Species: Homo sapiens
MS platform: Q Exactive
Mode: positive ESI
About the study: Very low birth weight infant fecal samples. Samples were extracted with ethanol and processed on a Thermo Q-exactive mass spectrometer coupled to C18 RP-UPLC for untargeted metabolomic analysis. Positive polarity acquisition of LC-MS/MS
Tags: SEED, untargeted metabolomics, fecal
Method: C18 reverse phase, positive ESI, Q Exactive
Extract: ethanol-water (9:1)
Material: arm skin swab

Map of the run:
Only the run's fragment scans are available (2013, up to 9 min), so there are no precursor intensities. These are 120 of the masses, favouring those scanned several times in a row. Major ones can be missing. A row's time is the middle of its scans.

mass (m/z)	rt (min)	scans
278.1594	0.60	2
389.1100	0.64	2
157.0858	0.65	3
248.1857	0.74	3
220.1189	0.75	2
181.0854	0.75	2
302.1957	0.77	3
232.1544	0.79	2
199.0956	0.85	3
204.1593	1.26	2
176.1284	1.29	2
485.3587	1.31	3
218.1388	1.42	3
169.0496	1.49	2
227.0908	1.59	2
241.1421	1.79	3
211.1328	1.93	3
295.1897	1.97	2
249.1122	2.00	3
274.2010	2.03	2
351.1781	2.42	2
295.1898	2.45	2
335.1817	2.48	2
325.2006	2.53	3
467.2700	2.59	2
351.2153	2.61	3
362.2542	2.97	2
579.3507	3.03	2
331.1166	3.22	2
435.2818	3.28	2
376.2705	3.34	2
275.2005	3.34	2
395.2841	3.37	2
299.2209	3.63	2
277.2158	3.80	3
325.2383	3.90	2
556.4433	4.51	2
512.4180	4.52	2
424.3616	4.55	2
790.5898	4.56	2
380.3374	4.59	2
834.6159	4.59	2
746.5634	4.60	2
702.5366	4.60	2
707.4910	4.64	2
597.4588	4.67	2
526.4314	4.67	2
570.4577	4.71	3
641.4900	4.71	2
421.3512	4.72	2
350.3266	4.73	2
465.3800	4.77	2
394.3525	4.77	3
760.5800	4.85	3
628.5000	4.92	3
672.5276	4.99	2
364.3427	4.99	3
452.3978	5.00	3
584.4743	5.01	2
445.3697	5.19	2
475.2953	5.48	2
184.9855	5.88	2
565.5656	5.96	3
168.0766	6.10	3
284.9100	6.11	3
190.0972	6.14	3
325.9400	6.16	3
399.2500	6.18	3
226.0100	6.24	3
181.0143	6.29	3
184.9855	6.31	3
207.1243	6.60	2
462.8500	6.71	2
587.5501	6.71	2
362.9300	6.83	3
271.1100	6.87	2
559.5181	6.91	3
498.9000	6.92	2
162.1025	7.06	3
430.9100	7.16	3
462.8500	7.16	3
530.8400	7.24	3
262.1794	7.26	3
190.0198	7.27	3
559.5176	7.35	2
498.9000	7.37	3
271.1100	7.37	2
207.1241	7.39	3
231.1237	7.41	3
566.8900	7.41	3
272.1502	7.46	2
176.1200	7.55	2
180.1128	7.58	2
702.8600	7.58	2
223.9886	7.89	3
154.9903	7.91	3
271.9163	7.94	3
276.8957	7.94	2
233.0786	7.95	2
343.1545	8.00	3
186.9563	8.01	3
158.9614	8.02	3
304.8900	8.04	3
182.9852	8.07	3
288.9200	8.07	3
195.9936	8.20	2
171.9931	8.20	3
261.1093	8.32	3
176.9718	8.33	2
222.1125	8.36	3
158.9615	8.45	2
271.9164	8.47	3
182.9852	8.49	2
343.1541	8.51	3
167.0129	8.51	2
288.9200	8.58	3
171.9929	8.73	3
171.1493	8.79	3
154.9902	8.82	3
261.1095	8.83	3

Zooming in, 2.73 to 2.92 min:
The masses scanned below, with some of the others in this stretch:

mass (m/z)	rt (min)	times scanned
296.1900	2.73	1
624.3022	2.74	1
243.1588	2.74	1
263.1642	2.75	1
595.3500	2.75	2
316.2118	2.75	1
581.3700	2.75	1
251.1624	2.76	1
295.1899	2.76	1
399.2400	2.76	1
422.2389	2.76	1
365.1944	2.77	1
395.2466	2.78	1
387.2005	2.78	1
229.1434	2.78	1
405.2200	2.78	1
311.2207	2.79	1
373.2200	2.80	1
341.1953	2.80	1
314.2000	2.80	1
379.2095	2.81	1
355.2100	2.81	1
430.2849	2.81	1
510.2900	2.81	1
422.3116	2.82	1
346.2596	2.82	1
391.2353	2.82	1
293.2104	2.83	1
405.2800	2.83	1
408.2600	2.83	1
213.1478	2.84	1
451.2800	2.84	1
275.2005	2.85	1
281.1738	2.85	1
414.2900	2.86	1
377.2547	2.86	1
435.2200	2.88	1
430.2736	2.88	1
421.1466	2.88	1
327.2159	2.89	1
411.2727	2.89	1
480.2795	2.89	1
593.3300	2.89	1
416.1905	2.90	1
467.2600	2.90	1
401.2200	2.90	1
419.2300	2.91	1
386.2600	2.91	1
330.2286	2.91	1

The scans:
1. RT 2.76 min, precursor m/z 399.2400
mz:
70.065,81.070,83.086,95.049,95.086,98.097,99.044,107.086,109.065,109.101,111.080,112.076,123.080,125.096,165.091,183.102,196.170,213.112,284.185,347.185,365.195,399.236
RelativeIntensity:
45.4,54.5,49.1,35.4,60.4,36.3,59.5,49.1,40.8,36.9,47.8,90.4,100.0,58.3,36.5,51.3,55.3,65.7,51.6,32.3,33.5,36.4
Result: Low-mass fragments fit 109.101 C8H13+, 107.086 C8H11+, 98.097 C6H12N+, 95.086 C7H11+, 83.086 C6H11+, 81.070 C6H9+, 70.065 C4H8N+. Often a marker: 70.065 (proline immonium); isomers are possible. Tentative formulas, best first: C22H31N4O3+ 0.11.

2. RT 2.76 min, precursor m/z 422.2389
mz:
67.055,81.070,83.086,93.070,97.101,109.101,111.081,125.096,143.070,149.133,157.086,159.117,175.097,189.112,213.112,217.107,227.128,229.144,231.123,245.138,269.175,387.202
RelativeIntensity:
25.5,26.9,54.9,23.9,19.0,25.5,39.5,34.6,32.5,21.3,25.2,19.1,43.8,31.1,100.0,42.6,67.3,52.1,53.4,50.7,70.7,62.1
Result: Ion formula probably C19H36NO9+.
Peak assignments: 67.055 C5H7+; 81.070 C6H9+; 83.086 C6H11+; 93.070 C7H9+; 97.101 C7H13+; 109.101 C8H13+; 111.081 C7H11O+; 143.070 C7H11O3+; 149.133 C11H17+; 157.086 C8H13O3+; 159.117 C12H15+; 175.097 C8H15O4+; 189.112 C9H17O4+; 213.112 C11H17O4+; 217.107 C10H17O5+; 227.128 C12H19O4+; 229.144 C12H21O4+; 231.123 C11H19O5+; 245.138 C12H21O5+; 269.175 C15H25O4+; 387.202 C19H31O8+ loss of H2O + NH3

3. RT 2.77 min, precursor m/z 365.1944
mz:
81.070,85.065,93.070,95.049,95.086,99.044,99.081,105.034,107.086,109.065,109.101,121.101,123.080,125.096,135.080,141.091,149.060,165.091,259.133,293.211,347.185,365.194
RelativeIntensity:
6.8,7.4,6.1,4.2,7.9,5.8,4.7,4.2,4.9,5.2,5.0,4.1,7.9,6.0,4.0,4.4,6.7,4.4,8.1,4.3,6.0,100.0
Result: Ion formula probably C20H29O6+. This scan alone may not settle the call.
Peak assignments: 81.070 C6H9+; 85.065 C5H9O+; 93.070 C7H9+; 95.049 C6H7O+; 95.086 C7H11+; 99.044 C5H7O2+; 99.081 C6H11O+; 105.034 C7H5O+; 107.086 C8H11+; 109.065 C7H9O+; 109.101 C8H13+; 135.080 C9H11O+; 141.091 C8H13O2+; 149.060 C9H9O2+; 165.091 C10H13O2+; 259.133 C16H19O3+; 293.211 C18H29O3+ loss of C2O3; 347.185 C20H27O5+ loss of H2O; 365.194 precursor

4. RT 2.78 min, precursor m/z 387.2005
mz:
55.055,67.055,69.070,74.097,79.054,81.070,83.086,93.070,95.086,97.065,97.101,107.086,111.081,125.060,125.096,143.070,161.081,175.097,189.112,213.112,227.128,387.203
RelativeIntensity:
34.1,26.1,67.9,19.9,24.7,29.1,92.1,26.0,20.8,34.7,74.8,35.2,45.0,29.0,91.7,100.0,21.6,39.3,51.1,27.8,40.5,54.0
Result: Likely formula C19H30O8 ([M+H]+, ion C19H31O8+).
Peak assignments: 55.055 C4H7+; 67.055 C5H7+; 69.070 C5H9+; 79.054 C6H7+; 81.070 C6H9+; 83.086 C6H11+; 93.070 C7H9+; 95.086 C7H11+; 97.065 C6H9O+; 97.101 C7H13+; 107.086 C8H11+; 111.081 C7H11O+; 125.060 C7H9O2+; 143.070 C7H11O3+; 161.081 C7H13O4+; 175.097 C8H15O4+; 189.112 C9H17O4+; 213.112 C11H17O4+; 227.128 C12H19O4+; 387.203 precursor

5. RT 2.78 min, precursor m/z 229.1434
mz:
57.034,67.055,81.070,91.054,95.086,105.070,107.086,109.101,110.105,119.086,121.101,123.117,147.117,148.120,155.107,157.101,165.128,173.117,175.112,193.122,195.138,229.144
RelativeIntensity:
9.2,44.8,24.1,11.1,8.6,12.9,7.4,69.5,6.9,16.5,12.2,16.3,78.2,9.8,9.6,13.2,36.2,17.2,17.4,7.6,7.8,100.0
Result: Level 3: C12H20O4 | [M+H]+ | FA 12:2;O2 or isomer. The places of the oxygens and of any double bond are not determined.
Peak assignments: 57.034 C3H5O+; 67.055 C5H7+; 81.070 C6H9+; 91.054 C7H7+; 95.086 C7H11+; 105.070 C8H9+; 107.086 C8H11+; 109.101 C8H13+; 119.086 C9H11+; 123.117 C9H15+; 147.117 C11H15+; 157.101 C12H13+; 165.128 C11H17O+ loss of CH2O2 + H2O; 175.112 C12H15O+ loss of 3 H2O; 193.122 C12H17O2+ loss of 2 H2O; 229.144 precursor

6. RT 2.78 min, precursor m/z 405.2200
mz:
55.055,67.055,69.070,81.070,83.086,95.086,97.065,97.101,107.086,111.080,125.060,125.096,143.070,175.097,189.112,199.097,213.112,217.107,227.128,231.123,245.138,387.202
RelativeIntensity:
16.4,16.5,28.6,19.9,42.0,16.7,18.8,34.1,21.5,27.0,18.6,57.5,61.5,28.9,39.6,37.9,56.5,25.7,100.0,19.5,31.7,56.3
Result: Low-mass fragments fit 107.086 C8H11+, 97.101 C7H13+, 95.086 C7H11+, 83.086 C6H11+, 81.070 C6H9+, 69.070 C5H9+, 67.055 C5H7+, 55.055 C4H7+.

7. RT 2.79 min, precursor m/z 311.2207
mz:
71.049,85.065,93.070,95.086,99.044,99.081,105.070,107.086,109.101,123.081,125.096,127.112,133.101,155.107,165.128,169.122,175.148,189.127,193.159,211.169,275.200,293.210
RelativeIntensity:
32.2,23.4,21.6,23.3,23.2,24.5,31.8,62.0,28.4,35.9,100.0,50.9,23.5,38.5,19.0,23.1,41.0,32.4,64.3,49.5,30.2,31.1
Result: Composition C18H31O4+; not identified further.
Peak assignments: 71.049 C4H7O+; 85.065 C5H9O+; 93.070 C7H9+; 95.086 C7H11+; 99.044 C5H7O2+; 99.081 C6H11O+; 105.070 C8H9+; 107.086 C8H11+; 109.101 C8H13+; 127.112 C8H15O+; 133.101 C10H13+; 155.107 C9H15O2+; 165.128 C11H17O+; 169.122 C10H17O2+; 175.148 C13H19+; 193.159 C13H21O+; 211.169 C13H23O2+; 275.200 C18H27O2+ loss of 2 H2O; 293.210 C18H29O3+ loss of H2O

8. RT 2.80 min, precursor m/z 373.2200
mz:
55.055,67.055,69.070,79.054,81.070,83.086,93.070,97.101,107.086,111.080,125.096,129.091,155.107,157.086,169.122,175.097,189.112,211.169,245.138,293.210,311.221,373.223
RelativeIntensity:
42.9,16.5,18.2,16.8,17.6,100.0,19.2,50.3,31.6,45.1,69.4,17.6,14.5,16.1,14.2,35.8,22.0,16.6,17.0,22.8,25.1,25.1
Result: Likely formula C19H32O7 ([M+H]+, ion C19H33O7+).
Peak assignments: 55.055 C4H7+; 67.055 C5H7+; 69.070 C5H9+; 79.054 C6H7+; 81.070 C6H9+; 83.086 C6H11+; 93.070 C7H9+; 97.101 C7H13+; 107.086 C8H11+; 111.080 C7H11O+; 129.091 C7H13O2+; 155.107 C9H15O2+; 157.086 C8H13O3+; 169.122 C10H17O2+; 175.097 C8H15O4+; 189.112 C9H17O4+; 211.169 C13H23O2+; 245.138 C12H21O5+; 293.210 C18H29O3+ loss of CH4O4; 311.221 C18H31O4+ loss of CH2O3; 373.223 precursor

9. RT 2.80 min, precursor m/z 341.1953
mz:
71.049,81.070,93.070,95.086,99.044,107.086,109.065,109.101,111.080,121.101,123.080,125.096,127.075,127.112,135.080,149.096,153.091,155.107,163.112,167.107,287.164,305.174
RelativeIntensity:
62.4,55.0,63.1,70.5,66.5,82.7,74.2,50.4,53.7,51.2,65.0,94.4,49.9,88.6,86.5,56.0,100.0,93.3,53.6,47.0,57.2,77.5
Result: Composition C18H29O6+; not identified further.
Peak assignments: 71.049 C4H7O+; 81.070 C6H9+; 93.070 C7H9+; 95.086 C7H11+; 99.044 C5H7O2+; 107.086 C8H11+; 109.065 C7H9O+; 109.101 C8H13+; 111.080 C7H11O+; 127.075 C7H11O2+; 127.112 C8H15O+; 135.080 C9H11O+; 149.096 C10H13O+; 153.091 C9H13O2+; 155.107 C9H15O2+; 163.112 C11H15O+; 167.107 C10H15O2+; 287.164 C18H23O3+ loss of 3 H2O; 305.174 C18H25O4+ loss of 2 H2O

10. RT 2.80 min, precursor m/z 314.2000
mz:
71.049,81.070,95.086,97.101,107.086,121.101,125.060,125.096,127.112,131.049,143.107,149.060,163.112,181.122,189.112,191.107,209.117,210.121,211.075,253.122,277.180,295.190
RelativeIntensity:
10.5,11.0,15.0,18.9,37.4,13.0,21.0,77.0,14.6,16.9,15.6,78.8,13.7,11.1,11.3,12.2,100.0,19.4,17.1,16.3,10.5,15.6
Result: Low-mass fragments fit 107.086 C8H11+, 97.101 C7H13+, 95.086 C7H11+, 81.070 C6H9+.

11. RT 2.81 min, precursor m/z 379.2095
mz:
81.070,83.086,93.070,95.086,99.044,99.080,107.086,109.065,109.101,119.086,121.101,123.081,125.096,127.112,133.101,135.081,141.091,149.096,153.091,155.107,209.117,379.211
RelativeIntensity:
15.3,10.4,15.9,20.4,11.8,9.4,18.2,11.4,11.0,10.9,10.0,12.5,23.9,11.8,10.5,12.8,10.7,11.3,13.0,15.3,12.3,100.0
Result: Composition C19H32NaO6+; not identified further. This ion alone may not settle the call.
Peak assignments: 81.070 C6H9+; 83.086 C6H11+; 93.070 C7H9+; 95.086 C7H11+; 99.044 C5H7O2+; 99.080 C6H11O+; 107.086 C8H11+; 109.065 C7H9O+; 109.101 C8H13+; 119.086 C9H11+; 127.112 C8H15O+; 133.101 C10H13+; 135.081 C9H11O+; 141.091 C8H13O2+; 149.096 C10H13O+; 153.091 C9H13O2+; 155.107 C9H15O2+; 209.117 C12H17O3+; 379.211 precursor

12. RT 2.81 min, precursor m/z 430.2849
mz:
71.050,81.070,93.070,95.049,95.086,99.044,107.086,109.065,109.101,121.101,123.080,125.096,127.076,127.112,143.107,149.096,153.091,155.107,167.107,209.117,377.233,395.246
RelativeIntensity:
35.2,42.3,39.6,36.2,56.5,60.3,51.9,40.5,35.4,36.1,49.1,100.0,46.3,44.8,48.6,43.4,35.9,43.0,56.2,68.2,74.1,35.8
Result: Losses from the precursor: H2O + NH3 to 395.246. Low-mass fragments fit 109.101 C8H13+, 107.086 C8H11+, 95.086 C7H11+, 93.070 C7H9+, 81.070 C6H9+.

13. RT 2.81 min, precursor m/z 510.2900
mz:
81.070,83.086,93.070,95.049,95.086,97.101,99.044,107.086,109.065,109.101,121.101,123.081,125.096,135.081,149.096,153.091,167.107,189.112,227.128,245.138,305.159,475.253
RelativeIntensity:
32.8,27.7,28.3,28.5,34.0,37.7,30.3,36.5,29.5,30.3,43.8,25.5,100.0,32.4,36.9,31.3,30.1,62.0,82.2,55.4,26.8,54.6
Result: Likely formula C23H40O11 ([M+NH4]+, ion C23H44NO11+).
Peak assignments: 81.070 C6H9+; 83.086 C6H11+; 93.070 C7H9+; 95.049 C6H7O+; 95.086 C7H11+; 97.101 C7H13+; 99.044 C5H7O2+; 107.086 C8H11+; 109.065 C7H9O+; 109.101 C8H13+; 135.081 C9H11O+; 149.096 C10H13O+; 153.091 C9H13O2+; 167.107 C10H15O2+; 189.112 C9H17O4+; 227.128 C12H19O4+; 245.138 C12H21O5+; 305.159 C14H25O7+; 475.253 C23H39O10+ loss of H2O + NH3

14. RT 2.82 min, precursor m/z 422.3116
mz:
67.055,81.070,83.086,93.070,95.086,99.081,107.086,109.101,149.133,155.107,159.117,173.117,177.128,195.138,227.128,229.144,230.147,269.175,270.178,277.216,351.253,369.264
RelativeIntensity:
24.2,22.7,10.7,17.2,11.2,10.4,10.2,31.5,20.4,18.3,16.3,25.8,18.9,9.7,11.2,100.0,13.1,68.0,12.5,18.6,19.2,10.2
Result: Likely the lipid MG 18:1;O3 (C21H40O7, [M+NH4]+).
Peak assignments: 67.055 C5H7+; 81.070 C6H9+; 83.086 C6H11+; 93.070 C7H9+; 95.086 C7H11+; 99.081 C6H11O+; 107.086 C8H11+; 109.101 C8H13+; 149.133 C11H17+; 155.107 C9H15O2+; 159.117 C12H15+; 173.117 C9H17O3+; 177.128 C12H17O+; 195.138 C12H19O2+; 227.128 C12H19O4+; 229.144 C12H21O4+; 277.216 C18H29O2+; 351.253 C21H35O4+; 369.264 C21H37O5+ loss of 2 H2O + NH3

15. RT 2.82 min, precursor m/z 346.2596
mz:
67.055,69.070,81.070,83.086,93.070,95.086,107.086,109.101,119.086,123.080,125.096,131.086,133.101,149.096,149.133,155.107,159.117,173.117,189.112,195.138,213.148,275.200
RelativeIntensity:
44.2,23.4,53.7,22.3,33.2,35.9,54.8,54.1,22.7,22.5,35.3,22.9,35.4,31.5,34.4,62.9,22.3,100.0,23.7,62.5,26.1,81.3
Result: Likely formula C18H32O5 ([M+NH4]+, ion C18H36NO5+). Likely class: Fatty Acyls.
Peak assignments: 67.055 C5H7+; 69.070 C5H9+; 81.070 C6H9+; 83.086 C6H11+; 93.070 C7H9+; 95.086 C7H11+; 107.086 C8H11+; 109.101 C8H13+; 119.086 C9H11+; 131.086 C10H11+; 133.101 C10H13+; 149.096 C10H13O+; 149.133 C11H17+; 155.107 C9H15O2+; 159.117 C12H15+; 173.117 C9H17O3+; 189.112 C9H17O4+; 213.148 C12H21O3+; 275.200 C18H27O2+

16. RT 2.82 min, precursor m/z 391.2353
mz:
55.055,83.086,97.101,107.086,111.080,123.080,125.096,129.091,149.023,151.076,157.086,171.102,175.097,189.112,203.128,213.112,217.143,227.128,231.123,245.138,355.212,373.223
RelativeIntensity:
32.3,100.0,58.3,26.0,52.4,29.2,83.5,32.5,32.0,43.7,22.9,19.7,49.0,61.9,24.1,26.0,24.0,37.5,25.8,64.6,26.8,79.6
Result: Ion formula probably C19H35O8+.
Peak assignments: 55.055 C4H7+; 83.086 C6H11+; 97.101 C7H13+; 107.086 C8H11+; 111.080 C7H11O+; 129.091 C7H13O2+; 149.023 C8H5O3+; 151.076 C9H11O2+; 157.086 C8H13O3+; 171.102 C9H15O3+; 175.097 C8H15O4+; 189.112 C9H17O4+; 203.128 C10H19O4+; 213.112 C11H17O4+; 217.143 C11H21O4+; 227.128 C12H19O4+; 231.123 C11H19O5+; 245.138 C12H21O5+; 355.212 C19H31O6+ loss of 2 H2O; 373.223 C19H33O7+ loss of H2O

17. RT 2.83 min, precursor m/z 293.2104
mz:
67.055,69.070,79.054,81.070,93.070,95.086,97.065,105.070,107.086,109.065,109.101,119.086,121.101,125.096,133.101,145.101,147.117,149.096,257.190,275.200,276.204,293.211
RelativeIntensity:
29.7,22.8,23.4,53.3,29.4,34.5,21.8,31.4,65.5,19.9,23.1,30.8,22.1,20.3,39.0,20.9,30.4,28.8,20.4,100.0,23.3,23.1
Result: Composition C18H29O3+; not identified further.
Peak assignments: 67.055 C5H7+; 69.070 C5H9+; 79.054 C6H7+; 81.070 C6H9+; 93.070 C7H9+; 95.086 C7H11+; 97.065 C6H9O+; 105.070 C8H9+; 107.086 C8H11+; 109.065 C7H9O+; 109.101 C8H13+; 119.086 C9H11+; 133.101 C10H13+; 145.101 C11H13+; 147.117 C11H15+; 149.096 C10H13O+; 257.190 C18H25O+ loss of 2 H2O; 275.200 C18H27O2+ loss of H2O; 293.211 precursor

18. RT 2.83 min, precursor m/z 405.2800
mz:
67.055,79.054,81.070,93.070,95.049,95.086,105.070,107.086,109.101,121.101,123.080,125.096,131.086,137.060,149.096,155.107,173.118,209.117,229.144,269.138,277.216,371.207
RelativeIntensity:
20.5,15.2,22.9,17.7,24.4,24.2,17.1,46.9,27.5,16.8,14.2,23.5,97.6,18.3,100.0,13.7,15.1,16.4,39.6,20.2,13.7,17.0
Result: Low-mass fragments fit 131.086 C10H11+, 109.101 C8H13+, 107.086 C8H11+, 105.070 C8H9+, 95.086 C7H11+, 93.070 C7H9+, 81.070 C6H9+, 79.054 C6H7+, 67.055 C5H7+. Tentative formulas, best first: C28H37O2+ 0.28.

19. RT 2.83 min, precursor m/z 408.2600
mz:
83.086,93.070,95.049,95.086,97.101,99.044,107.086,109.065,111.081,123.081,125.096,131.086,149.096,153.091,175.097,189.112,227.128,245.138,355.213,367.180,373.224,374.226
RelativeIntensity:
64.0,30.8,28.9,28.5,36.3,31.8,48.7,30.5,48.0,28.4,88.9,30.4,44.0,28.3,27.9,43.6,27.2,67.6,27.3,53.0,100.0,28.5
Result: Likely formula C19H34O8 ([M+NH4]+, ion C19H38NO8+).
Peak assignments: 83.086 C6H11+; 93.070 C7H9+; 95.049 C6H7O+; 95.086 C7H11+; 97.101 C7H13+; 99.044 C5H7O2+; 107.086 C8H11+; 109.065 C7H9O+; 111.081 C7H11O+; 131.086 C10H11+; 149.096 C10H13O+; 153.091 C9H13O2+; 175.097 C8H15O4+; 189.112 C9H17O4+; 245.138 C12H21O5+; 355.213 C19H31O6+ loss of 2 H2O + NH3; 373.224 C19H33O7+ loss of H2O + NH3

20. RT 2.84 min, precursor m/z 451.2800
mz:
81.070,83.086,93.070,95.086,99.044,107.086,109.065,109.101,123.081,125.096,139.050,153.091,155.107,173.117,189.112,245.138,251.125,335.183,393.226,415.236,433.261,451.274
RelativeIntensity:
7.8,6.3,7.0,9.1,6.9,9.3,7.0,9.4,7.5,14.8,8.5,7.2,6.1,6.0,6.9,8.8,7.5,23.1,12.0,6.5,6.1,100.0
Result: Low-mass fragments fit 109.101 C8H13+, 107.086 C8H11+, 95.086 C7H11+, 93.070 C7H9+, 83.086 C6H11+, 81.070 C6H9+. Tentative formulas, best first: C24H39N2O6+ 0.17.

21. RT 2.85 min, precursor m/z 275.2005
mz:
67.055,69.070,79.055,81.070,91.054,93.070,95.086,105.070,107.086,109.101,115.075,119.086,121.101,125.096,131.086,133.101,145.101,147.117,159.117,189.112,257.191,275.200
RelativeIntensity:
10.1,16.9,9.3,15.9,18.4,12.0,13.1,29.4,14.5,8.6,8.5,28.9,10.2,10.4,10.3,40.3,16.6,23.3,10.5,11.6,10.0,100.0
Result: Composition C18H27O2+; not identified further. Likely class: Fatty Acyls.
Peak assignments: 67.055 C5H7+; 69.070 C5H9+; 79.055 C6H7+; 81.070 C6H9+; 91.054 C7H7+; 93.070 C7H9+; 95.086 C7H11+; 105.070 C8H9+; 107.086 C8H11+; 109.101 C8H13+; 115.075 C6H11O2+; 119.086 C9H11+; 131.086 C10H11+; 133.101 C10H13+; 145.101 C11H13+; 147.117 C11H15+; 159.117 C12H15+; 257.191 C18H25O+ loss of H2O; 275.200 precursor

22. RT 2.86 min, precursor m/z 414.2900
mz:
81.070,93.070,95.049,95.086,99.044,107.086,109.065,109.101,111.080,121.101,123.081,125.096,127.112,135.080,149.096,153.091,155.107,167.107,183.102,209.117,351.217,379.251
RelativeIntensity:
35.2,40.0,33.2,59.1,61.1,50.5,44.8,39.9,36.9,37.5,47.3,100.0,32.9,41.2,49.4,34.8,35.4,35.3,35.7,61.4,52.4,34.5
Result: Losses from the precursor: H2O + NH3 to 379.251. Low-mass fragments fit 109.101 C8H13+, 107.086 C8H11+, 95.086 C7H11+, 93.070 C7H9+, 81.070 C6H9+.

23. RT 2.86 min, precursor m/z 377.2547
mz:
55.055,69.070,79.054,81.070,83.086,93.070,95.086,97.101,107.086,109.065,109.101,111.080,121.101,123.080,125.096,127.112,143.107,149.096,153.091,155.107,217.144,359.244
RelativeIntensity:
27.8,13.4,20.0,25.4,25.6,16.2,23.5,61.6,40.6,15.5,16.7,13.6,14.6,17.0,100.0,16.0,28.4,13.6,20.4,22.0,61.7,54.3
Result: Ion formula probably C19H37O7+.
Peak assignments: 55.055 C4H7+; 69.070 C5H9+; 79.054 C6H7+; 81.070 C6H9+; 83.086 C6H11+; 93.070 C7H9+; 95.086 C7H11+; 97.101 C7H13+; 107.086 C8H11+; 109.065 C7H9O+; 109.101 C8H13+; 111.080 C7H11O+; 127.112 C8H15O+; 143.107 C8H15O2+; 149.096 C10H13O+; 153.091 C9H13O2+; 155.107 C9H15O2+; 217.144 C11H21O4+; 359.244 C19H35O6+ loss of H2O

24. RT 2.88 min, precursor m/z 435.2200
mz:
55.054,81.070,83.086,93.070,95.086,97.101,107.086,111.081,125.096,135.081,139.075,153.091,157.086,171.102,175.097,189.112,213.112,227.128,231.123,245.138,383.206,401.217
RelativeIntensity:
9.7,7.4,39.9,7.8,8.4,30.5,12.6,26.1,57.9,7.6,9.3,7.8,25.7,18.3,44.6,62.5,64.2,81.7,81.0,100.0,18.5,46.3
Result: Low-mass fragments fit 107.086 C8H11+, 97.101 C7H13+, 95.086 C7H11+, 93.070 C7H9+, 83.086 C6H11+, 81.070 C6H9+, 55.054 C4H7+. Tentative formulas, best first: C20H35O10+ 0.23; C24H35O5S+ 0.10.

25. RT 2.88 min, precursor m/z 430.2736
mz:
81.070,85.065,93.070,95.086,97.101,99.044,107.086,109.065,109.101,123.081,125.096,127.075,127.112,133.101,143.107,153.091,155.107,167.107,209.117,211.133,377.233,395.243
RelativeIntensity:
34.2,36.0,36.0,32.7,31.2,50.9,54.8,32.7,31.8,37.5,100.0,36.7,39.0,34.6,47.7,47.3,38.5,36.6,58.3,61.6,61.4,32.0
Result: Low-mass fragments fit 133.101 C10H13+, 109.101 C8H13+, 107.086 C8H11+, 97.101 C7H13+, 95.086 C7H11+, 93.070 C7H9+, 81.070 C6H9+.

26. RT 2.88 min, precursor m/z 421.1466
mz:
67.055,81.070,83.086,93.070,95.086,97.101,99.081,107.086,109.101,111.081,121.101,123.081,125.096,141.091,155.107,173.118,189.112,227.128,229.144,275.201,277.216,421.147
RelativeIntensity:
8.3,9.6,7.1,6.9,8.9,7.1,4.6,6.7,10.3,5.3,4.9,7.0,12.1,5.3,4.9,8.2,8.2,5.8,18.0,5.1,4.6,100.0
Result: Ion formula probably C19H26NaO9+. This ion alone may not settle the call.
Peak assignments: 67.055 C5H7+; 81.070 C6H9+; 83.086 C6H11+; 93.070 C7H9+; 95.086 C7H11+; 97.101 C7H13+; 99.081 C6H11O+; 107.086 C8H11+; 109.101 C8H13+; 111.081 C7H11O+; 141.091 C8H13O2+; 155.107 C9H15O2+; 173.118 C9H17O3+; 189.112 C9H17O4+; 227.128 C12H19O4+; 229.144 C12H21O4+; 421.147 precursor

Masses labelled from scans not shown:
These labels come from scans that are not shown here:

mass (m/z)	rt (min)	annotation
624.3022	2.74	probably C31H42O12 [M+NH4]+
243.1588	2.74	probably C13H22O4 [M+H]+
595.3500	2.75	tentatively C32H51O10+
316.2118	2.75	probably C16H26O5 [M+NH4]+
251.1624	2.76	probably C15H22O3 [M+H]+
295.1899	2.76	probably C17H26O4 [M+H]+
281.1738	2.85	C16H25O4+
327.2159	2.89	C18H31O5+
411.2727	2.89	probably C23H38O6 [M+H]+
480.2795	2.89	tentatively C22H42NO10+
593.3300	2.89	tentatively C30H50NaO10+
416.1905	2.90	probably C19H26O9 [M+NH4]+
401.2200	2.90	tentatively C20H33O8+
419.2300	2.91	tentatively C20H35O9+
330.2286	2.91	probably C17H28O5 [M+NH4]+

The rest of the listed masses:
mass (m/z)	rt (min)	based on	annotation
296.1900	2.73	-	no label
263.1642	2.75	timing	probably [M+H-2H2O]+ of the molecule that gives 316.2118 (C16H26O5)
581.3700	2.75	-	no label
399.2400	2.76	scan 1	no label
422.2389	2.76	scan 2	tentatively C19H36NO9+
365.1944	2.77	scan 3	tentatively C20H29O6+
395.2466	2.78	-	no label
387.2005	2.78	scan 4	probably C19H30O8 [M+H]+
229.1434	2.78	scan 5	tentatively FA 12:2;O2 or an isomer, C12H20O4 [M+H]+
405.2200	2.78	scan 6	no label
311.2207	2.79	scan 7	C18H31O4+
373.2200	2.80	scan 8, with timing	probably [M+H-H2O]+ of the molecule that gives 408.2600 (C19H34O8)
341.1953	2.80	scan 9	C18H29O6+
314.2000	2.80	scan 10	no label
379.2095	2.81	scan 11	probably C19H32NaO6+
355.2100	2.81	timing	probably [M+H-2H2O]+ of the molecule that gives 408.2600 (C19H34O8)
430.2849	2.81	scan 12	no label
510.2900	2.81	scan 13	probably C23H40O11 [M+NH4]+
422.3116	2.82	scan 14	likely MG 18:1;O3, C21H40O7 [M+NH4]+
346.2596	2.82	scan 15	probably C18H32O5 [M+NH4]+
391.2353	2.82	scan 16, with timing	probably [M+H]+ of the molecule that gives 408.2600 (C19H34O8)
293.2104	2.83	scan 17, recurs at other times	C18H29O3+ (perhaps background, or a peak's tail)
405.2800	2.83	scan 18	no label
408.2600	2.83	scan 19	probably C19H34O8 [M+NH4]+
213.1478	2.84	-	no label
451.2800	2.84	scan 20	no label
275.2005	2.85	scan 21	C18H27O2+
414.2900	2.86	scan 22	no label
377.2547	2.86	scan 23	tentatively C19H37O7+
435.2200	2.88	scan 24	no label
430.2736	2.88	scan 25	no label
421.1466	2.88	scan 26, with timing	probably [M+Na]+ of the molecule that gives 416.1905 (C19H26O9)
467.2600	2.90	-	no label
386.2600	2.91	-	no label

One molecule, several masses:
- At 2.75 min, 2 masses probably come from one molecule, C16H26O5: 316.2118 [M+NH4]+ and 263.1642 [M+H-2H2O]+.
- At 2.83 min, 4 masses probably come from one molecule, C19H34O8: 408.2600 [M+NH4]+, 391.2353 [M+H]+, 373.2200 [M+H-H2O]+ and 355.2100 [M+H-2H2O]+.
- At 2.90 min, 2 masses probably come from one molecule, C19H26O9: 416.1905 [M+NH4]+ and 421.1466 [M+Na]+.